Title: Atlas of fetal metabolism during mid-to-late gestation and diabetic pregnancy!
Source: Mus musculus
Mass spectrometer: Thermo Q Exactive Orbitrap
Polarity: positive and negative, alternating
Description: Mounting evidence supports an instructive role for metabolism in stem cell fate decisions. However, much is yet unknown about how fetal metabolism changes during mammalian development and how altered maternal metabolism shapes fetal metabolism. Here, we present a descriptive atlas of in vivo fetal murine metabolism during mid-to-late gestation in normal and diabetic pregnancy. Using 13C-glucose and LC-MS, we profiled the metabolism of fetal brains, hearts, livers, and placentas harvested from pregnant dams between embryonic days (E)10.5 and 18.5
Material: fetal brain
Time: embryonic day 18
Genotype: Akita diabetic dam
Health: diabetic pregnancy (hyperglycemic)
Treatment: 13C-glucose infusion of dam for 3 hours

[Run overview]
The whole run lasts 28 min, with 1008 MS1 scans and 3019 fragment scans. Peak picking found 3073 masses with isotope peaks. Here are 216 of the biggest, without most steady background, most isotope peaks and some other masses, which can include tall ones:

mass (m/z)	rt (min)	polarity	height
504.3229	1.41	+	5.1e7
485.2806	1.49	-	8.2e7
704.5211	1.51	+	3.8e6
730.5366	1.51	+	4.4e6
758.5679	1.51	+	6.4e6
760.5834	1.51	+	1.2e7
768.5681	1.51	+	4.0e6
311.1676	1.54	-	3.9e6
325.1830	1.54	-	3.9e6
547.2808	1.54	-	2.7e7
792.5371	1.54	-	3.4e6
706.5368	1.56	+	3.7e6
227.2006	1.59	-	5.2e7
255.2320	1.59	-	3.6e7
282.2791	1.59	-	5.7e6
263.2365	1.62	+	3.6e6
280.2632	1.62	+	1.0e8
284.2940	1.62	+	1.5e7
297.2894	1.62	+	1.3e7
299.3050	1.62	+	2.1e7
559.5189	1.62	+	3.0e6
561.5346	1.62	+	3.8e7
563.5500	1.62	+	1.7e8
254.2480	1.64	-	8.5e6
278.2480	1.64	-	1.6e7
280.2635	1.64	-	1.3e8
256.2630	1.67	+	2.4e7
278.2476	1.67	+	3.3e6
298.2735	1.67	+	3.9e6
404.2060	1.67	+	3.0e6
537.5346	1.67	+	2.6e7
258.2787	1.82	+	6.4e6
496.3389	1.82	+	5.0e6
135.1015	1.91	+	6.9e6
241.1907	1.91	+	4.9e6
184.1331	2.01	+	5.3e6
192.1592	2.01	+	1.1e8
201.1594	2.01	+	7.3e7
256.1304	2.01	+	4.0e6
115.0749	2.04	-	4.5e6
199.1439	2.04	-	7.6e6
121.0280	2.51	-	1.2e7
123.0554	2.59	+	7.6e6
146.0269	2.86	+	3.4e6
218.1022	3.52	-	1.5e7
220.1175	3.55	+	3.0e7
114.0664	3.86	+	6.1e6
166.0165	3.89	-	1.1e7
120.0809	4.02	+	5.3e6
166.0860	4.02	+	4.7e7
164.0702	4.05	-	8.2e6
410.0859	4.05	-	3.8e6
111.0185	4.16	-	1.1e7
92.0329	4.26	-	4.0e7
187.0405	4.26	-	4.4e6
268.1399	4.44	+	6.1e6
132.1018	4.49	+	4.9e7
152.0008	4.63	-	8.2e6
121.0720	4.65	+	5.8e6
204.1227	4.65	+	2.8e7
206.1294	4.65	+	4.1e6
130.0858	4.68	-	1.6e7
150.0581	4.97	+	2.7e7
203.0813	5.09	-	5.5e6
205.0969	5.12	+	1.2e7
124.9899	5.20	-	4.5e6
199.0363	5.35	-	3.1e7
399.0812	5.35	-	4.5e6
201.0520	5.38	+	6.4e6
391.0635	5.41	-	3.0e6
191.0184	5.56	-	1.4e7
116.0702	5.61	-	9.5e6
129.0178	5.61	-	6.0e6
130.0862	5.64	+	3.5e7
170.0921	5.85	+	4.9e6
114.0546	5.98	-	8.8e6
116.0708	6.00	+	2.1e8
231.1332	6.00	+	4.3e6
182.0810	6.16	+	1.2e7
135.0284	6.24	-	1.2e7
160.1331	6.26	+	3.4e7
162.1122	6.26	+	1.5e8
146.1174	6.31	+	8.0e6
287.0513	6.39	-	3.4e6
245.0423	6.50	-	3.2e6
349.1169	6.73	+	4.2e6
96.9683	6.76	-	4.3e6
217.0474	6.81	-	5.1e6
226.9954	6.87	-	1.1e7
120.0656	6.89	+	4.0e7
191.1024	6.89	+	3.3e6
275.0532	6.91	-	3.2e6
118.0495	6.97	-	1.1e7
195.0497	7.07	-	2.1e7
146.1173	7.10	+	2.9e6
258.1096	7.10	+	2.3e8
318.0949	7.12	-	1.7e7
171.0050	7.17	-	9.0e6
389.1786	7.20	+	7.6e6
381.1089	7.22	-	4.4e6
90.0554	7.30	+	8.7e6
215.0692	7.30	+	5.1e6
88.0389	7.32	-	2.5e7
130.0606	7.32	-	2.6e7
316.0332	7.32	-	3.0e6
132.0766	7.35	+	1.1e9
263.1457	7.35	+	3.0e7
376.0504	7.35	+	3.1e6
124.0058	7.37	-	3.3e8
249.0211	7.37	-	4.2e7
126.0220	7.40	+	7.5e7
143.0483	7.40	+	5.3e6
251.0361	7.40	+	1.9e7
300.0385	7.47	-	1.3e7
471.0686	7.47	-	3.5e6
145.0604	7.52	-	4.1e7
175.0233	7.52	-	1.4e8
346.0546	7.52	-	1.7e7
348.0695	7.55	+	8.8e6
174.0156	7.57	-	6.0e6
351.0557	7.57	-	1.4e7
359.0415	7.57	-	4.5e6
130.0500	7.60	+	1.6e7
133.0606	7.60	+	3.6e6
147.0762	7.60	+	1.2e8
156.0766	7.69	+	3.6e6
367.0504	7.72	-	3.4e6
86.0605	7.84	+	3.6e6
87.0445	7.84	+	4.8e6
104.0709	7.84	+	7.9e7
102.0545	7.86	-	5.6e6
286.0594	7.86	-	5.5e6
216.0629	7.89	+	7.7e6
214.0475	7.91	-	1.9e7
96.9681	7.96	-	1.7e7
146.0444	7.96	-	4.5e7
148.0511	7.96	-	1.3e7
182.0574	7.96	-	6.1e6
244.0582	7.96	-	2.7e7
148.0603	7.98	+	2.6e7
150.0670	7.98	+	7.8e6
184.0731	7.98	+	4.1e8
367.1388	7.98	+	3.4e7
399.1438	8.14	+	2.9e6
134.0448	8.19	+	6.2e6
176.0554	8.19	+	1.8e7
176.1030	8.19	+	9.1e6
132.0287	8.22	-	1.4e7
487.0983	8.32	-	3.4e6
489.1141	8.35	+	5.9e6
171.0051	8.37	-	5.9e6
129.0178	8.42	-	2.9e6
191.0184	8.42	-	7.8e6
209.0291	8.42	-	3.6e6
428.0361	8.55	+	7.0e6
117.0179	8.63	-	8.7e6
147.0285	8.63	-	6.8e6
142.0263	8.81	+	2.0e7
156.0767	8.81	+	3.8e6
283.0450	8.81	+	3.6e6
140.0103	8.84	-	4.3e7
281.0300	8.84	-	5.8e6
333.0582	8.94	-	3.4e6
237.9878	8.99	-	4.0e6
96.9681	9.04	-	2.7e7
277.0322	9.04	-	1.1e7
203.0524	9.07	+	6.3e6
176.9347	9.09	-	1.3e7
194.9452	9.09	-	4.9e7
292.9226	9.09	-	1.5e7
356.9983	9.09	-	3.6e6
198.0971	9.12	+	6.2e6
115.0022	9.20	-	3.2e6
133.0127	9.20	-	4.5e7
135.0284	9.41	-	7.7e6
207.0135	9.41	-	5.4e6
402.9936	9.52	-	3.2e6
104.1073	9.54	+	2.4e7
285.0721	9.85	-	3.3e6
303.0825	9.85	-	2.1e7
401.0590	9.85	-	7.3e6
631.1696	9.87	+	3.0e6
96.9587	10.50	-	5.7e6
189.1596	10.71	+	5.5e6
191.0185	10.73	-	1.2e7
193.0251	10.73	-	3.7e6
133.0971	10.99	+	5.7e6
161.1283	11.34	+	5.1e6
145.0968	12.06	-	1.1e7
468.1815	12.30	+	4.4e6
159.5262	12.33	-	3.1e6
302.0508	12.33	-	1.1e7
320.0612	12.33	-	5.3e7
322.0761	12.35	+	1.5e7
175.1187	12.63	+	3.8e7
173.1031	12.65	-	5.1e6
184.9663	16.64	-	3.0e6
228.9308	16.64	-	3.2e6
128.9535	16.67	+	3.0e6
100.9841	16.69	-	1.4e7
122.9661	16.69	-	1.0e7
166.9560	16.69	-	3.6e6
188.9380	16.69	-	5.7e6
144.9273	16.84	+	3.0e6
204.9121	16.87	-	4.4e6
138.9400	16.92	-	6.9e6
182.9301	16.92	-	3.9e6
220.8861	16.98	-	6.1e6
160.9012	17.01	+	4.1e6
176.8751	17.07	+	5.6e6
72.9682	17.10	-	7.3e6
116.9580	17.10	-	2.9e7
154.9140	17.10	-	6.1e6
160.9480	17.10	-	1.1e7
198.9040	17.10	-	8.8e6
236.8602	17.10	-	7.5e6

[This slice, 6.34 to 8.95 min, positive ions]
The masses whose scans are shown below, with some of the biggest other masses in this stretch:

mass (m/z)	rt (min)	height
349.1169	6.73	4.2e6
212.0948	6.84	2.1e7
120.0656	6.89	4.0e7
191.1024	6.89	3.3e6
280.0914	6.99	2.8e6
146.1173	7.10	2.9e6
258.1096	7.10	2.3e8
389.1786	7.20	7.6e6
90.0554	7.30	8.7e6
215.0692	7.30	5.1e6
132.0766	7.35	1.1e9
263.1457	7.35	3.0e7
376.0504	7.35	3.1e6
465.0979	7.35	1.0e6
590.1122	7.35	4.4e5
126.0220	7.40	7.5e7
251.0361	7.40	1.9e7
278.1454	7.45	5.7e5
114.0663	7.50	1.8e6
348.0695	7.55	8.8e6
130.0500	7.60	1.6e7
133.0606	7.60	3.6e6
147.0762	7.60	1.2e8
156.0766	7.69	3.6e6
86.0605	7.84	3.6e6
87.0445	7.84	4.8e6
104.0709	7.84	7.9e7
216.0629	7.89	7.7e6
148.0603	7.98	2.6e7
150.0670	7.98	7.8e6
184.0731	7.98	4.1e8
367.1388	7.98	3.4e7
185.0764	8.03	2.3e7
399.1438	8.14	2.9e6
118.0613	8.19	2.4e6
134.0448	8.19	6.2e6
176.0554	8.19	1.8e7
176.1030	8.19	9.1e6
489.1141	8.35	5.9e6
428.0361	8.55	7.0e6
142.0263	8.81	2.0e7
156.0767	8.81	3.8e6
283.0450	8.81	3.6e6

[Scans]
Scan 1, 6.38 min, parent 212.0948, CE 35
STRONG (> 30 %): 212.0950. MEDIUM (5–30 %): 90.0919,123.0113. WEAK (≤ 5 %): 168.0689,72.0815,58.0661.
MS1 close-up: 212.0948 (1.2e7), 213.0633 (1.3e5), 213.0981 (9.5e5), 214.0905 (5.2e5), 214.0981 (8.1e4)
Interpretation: Composition C7H18NO4S+; not identified further.
Assigned peaks:
- 58.0661: C3H8N+
- 72.0815: C4H10N+
- 90.0919: C4H12NO+
- 123.0113: C3H7O3S+ (loss of C4H11NO)
- 168.0689: C5H14NO3S+ (loss of C2H4O)
- 212.0950: C7H18NO4S+ (precursor)

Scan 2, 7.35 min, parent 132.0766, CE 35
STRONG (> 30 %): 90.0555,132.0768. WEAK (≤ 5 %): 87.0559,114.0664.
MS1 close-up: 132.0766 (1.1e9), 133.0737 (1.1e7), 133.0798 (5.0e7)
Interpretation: [M+H]+ of C4H9N3O2, probably Creatine, CN(CC(=O)O)C(=N)N.
Chance of each structure for C4H9N3O2 [M+H]+:
- 85% Creatine, CN(CC(=O)O)C(=N)N
- 15% other
Assigned peaks:
- 90.0555: C3H8NO2+ (loss of CH2N2)
- 132.0768: C4H10N3O2+ (precursor)

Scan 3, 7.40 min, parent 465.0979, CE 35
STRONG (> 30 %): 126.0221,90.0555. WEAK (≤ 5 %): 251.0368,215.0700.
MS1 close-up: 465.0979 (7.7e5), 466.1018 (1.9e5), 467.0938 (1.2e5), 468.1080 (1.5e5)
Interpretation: Fragments with one fitting formula: 90.0555 C3H8NO2+. Formula candidates: C13H23N4NaO11P+, score 0.21. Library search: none.

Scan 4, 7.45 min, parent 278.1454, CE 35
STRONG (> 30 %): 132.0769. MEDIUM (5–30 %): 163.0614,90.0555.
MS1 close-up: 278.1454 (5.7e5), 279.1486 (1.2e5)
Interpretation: No formula scored well. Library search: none.

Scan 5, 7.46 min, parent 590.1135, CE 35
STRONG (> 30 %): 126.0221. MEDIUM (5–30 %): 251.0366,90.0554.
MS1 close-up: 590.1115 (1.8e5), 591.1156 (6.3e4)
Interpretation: Fragments with one fitting formula: 90.0554 C3H8NO2+. Formula candidates: C18H30N3O15P2+, score 0.74. Top candidate: [M+H]+ of C18H29N3O15P2. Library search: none.

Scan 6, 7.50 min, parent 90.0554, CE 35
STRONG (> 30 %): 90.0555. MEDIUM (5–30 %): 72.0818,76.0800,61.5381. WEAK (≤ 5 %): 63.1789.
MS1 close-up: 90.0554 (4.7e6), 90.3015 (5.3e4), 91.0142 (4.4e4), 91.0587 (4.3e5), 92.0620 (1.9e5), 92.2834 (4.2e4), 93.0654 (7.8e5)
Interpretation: Comes out with scan 2, which has this ion among its fragments, so it may be a piece broken off in the ion source. Going by this scan only: Composition C3H8NO2+; not identified further. A better scan would help confirm this.

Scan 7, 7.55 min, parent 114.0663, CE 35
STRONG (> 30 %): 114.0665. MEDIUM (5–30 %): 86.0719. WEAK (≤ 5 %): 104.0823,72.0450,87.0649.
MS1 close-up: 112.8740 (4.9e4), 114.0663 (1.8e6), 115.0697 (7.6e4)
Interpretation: [M+H]+ of C4H7N3O, probably Creatinine, CN1CC(=O)NC1=N.
Chance of each structure:
- 71% Creatinine, CN1CC(=O)NC1=N as [M+H]+
- 5% Creatine, CN(CC(=O)O)C(=N)N as [M+H-H2O]+
- 24% other
Assigned peaks:
- 72.0450: C3H6NO+ (loss of CH2N2)
- 86.0719: C3H8N3+ (loss of CO)
- 114.0665: C4H8N3O+ (precursor)

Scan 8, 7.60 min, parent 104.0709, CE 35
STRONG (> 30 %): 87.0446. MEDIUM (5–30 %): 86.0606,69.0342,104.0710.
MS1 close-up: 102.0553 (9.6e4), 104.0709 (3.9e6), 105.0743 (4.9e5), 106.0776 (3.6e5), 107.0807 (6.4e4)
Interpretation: [M+H]+ of C4H9NO2, probably gamma-Aminobutyric acid, NCCCC(=O)O.
Chance of each structure for C4H9NO2 [M+H]+:
- 75% gamma-Aminobutyric acid, NCCCC(=O)O
- 25% other
Assigned peaks:
- 69.0342: C4H5O+ (loss of H2O + NH3)
- 86.0606: C4H8NO+ (loss of H2O)
- 87.0446: C4H7O2+ (loss of NH3)
- 104.0710: C4H10NO2+ (precursor)

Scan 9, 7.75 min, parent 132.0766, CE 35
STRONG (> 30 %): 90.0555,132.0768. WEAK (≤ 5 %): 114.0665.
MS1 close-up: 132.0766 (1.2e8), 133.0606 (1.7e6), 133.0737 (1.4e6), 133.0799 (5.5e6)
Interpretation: [M+H]+ of C4H9N3O2, probably Creatine, CN(CC(=O)O)C(=N)N.
Chance of each structure for C4H9N3O2 [M+H]+:
- 85% Creatine, CN(CC(=O)O)C(=N)N
- 15% other
Assigned peaks:
- 90.0555: C3H8NO2+ (loss of CH2N2)
- 132.0768: C4H10N3O2+ (precursor)

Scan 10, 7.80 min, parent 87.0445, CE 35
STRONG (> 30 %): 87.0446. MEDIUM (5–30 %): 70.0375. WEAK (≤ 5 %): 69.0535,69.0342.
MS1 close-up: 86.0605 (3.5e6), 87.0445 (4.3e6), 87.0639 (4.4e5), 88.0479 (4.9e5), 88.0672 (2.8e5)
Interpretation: Elutes with scan 8, and the two masses fit one molecule, C4H9NO2, as [M+H]+ there and [M+H-NH3]+ here. That would make the ion C4H7O2+.

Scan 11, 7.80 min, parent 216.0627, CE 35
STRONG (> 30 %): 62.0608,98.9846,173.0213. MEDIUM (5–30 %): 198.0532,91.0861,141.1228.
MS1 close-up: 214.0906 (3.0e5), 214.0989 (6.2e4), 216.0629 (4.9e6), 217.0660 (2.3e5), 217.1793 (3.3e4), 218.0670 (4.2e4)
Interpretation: [M+H]+ of C5H14NO6P, probably glycerol-3-phosphoethanolamine, NCCOP(=O)(O)OCC(O)CO.
Chance of each structure for C5H14NO6P [M+H]+:
- 87% glycerol-3-phosphoethanolamine, NCCOP(=O)(O)OCC(O)CO
- 13% other
Assigned peaks:
- 62.0608: C2H8NO+
- 98.9846: H4O4P+
- 173.0213: C3H10O6P+ (loss of C2H5N)
- 198.0532: C5H13NO5P+ (loss of H2O)

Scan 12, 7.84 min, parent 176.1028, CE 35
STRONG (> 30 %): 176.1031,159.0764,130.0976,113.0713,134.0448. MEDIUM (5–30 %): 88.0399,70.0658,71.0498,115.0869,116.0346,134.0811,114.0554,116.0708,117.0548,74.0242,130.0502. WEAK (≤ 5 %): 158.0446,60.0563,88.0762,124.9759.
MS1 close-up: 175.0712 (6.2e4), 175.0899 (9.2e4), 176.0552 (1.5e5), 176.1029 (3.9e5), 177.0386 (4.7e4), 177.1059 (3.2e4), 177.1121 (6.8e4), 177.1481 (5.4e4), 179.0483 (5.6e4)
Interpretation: Likely formula C6H13N3O3 ([M+H]+, ion C6H14N3O3+). A better scan would help confirm this.
Chance of each structure for C6H13N3O3 [M+H]+:
- 48% 5-Guanidino-2-hydroxypentanoic acid, N=C(N)NCCCC(O)C(=O)O
- 52% other
Assigned peaks:
- 70.0658: C4H8N+
- 71.0498: C4H7O+
- 74.0242: C2H4NO2+
- 88.0399: C3H6NO2+ (loss of C3H8N2O)
- 113.0713: C5H9N2O+ (loss of CH5NO2)
- 114.0554: C5H8NO2+ (loss of CH6N2O)
- 115.0869: C5H11N2O+ (loss of CH3NO2)
- 116.0346: C4H6NO3+ (loss of C2H8N2)
- 116.0708: C5H10NO2+ (loss of CH4N2O)
- 117.0548: C5H9O3+ (loss of CH5N3)
- 130.0502: C5H8NO3+ (loss of CH6N2)
- 130.0976: C5H12N3O+ (loss of CH2O2)
- 134.0811: C5H12NO3+ (loss of CH2N2)
- 159.0764: C6H11N2O3+ (loss of NH3)
- 176.1031: C6H14N3O3+ (precursor)

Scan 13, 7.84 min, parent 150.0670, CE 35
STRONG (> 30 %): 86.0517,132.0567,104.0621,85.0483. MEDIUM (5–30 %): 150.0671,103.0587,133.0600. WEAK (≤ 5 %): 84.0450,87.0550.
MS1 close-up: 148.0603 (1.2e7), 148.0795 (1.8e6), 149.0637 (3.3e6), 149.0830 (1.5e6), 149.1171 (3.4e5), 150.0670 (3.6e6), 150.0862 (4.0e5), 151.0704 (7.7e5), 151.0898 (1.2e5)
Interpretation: Composition C5H10NO4+; not identified further. What was isolated is the M+2 isotope of that ion.

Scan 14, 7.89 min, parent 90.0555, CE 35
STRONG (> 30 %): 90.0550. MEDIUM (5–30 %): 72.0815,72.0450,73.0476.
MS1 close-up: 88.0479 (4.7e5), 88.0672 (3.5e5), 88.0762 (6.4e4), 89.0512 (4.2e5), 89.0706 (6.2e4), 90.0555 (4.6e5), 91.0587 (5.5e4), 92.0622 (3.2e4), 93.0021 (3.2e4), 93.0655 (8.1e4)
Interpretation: This mass peaks at the same time as that of scan 2, whose fragments include this mass, so it may be a piece broken off in the ion source. Going by this scan only: Composition C3H8NO2+; not identified further.

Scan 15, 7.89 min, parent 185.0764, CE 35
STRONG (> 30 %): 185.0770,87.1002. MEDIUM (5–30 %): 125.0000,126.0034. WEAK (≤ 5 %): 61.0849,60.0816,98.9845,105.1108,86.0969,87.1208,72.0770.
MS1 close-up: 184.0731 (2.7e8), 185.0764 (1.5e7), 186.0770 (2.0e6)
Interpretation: Composition C5H15NO4P+; not identified further. What was isolated is the M+1 isotope of that ion.

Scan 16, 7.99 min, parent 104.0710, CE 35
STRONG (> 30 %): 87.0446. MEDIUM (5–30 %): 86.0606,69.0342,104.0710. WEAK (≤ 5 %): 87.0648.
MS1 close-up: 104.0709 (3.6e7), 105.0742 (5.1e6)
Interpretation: [M+H]+ of C4H9NO2, probably gamma-Aminobutyric acid, NCCCC(=O)O.
Chance of each structure for C4H9NO2 [M+H]+:
- 75% gamma-Aminobutyric acid, NCCCC(=O)O
- 25% other
Assigned peaks:
- 69.0342: C4H5O+ (loss of H2O + NH3)
- 86.0606: C4H8NO+ (loss of H2O)
- 87.0446: C4H7O2+ (loss of NH3)
- 104.0710: C4H10NO2+ (precursor)

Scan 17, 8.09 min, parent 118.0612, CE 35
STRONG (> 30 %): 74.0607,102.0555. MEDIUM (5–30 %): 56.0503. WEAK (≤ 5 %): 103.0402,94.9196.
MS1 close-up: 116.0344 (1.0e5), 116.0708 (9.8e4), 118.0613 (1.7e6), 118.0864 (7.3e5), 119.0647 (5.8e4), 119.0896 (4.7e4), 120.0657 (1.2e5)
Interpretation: Likely formula C3H7N3O2 ([M+H]+, ion C3H8N3O2+).

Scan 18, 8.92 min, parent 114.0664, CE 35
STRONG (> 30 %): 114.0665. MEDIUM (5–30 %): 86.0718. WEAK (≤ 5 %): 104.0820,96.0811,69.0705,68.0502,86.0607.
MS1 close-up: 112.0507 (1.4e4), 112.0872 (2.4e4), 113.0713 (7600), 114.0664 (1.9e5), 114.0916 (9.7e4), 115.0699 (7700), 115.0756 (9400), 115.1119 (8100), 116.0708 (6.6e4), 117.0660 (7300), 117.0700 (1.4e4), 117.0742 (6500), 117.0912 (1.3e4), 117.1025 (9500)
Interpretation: Composition C4H8N3O+; not identified further.

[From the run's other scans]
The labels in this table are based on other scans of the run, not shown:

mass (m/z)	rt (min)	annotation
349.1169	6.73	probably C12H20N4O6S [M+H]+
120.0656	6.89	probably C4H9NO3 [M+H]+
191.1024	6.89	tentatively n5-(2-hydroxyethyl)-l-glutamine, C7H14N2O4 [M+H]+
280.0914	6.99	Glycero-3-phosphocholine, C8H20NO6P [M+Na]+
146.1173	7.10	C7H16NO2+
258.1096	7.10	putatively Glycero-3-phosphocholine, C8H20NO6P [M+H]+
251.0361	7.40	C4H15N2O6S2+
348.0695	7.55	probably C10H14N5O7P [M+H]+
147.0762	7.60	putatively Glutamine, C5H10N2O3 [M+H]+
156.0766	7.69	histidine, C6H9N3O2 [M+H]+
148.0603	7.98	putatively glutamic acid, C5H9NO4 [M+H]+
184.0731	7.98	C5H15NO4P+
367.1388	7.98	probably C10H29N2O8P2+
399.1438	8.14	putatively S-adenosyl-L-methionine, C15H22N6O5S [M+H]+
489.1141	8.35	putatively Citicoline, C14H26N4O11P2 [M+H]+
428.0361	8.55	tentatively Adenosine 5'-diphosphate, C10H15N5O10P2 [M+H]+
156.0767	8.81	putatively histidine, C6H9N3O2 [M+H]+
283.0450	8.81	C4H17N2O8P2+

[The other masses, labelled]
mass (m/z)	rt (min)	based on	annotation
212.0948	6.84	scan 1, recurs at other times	C7H18NO4S+ (perhaps background, or a peak's tail)
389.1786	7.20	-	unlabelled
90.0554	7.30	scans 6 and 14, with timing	C3H8NO2+, probably an in-source fragment of the molecule that gives 132.0766 (likely Creatine)
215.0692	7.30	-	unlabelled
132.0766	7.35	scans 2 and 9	likely Creatine, C4H9N3O2 [M+H]+
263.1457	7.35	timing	probably [2M+H]+ of the molecule that gives 132.0766 (likely Creatine)
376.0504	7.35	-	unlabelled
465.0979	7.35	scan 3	unlabelled
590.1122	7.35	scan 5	unlabelled
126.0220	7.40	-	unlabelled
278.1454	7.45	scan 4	unlabelled
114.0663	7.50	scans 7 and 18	likely Creatinine, C4H7N3O [M+H]+
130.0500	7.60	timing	probably [M+H-NH3]+ of the molecule that gives 147.0762 (putatively Glutamine)
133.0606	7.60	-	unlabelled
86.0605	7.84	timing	probably [M+H-H2O]+ of the molecule that gives 104.0709 (likely gamma-Aminobutyric acid)
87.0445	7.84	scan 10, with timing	probably [M+H-NH3]+ of the molecule that gives 104.0709 (likely gamma-Aminobutyric acid)
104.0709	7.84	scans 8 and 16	likely gamma-Aminobutyric acid, C4H9NO2 [M+H]+
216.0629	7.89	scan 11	likely glycerol-3-phosphoethanolamine, C5H14NO6P [M+H]+
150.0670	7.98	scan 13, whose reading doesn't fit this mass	unlabelled
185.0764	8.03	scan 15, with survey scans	probably an isotope peak of 184.0731
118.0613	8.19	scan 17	probably C3H7N3O2 [M+H]+
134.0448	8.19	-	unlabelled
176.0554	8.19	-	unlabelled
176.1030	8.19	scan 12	probably C6H13N3O3 [M+H]+
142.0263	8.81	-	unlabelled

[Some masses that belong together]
- At 7.35 min, 3 masses probably come from one molecule, likely Creatine (C4H9N3O2): 132.0766 [M+H]+, 263.1457 [2M+H]+ and 90.0554 fragment.
- At 7.60 min, 2 masses probably come from one molecule, putatively Glutamine (C5H10N2O3): 147.0762 [M+H]+ and 130.0500 [M+H-NH3]+.
- At 7.84 min, 3 masses probably come from one molecule, likely gamma-Aminobutyric acid (C4H9NO2): 104.0709 [M+H]+, 86.0605 [M+H-H2O]+ and 87.0445 [M+H-NH3]+.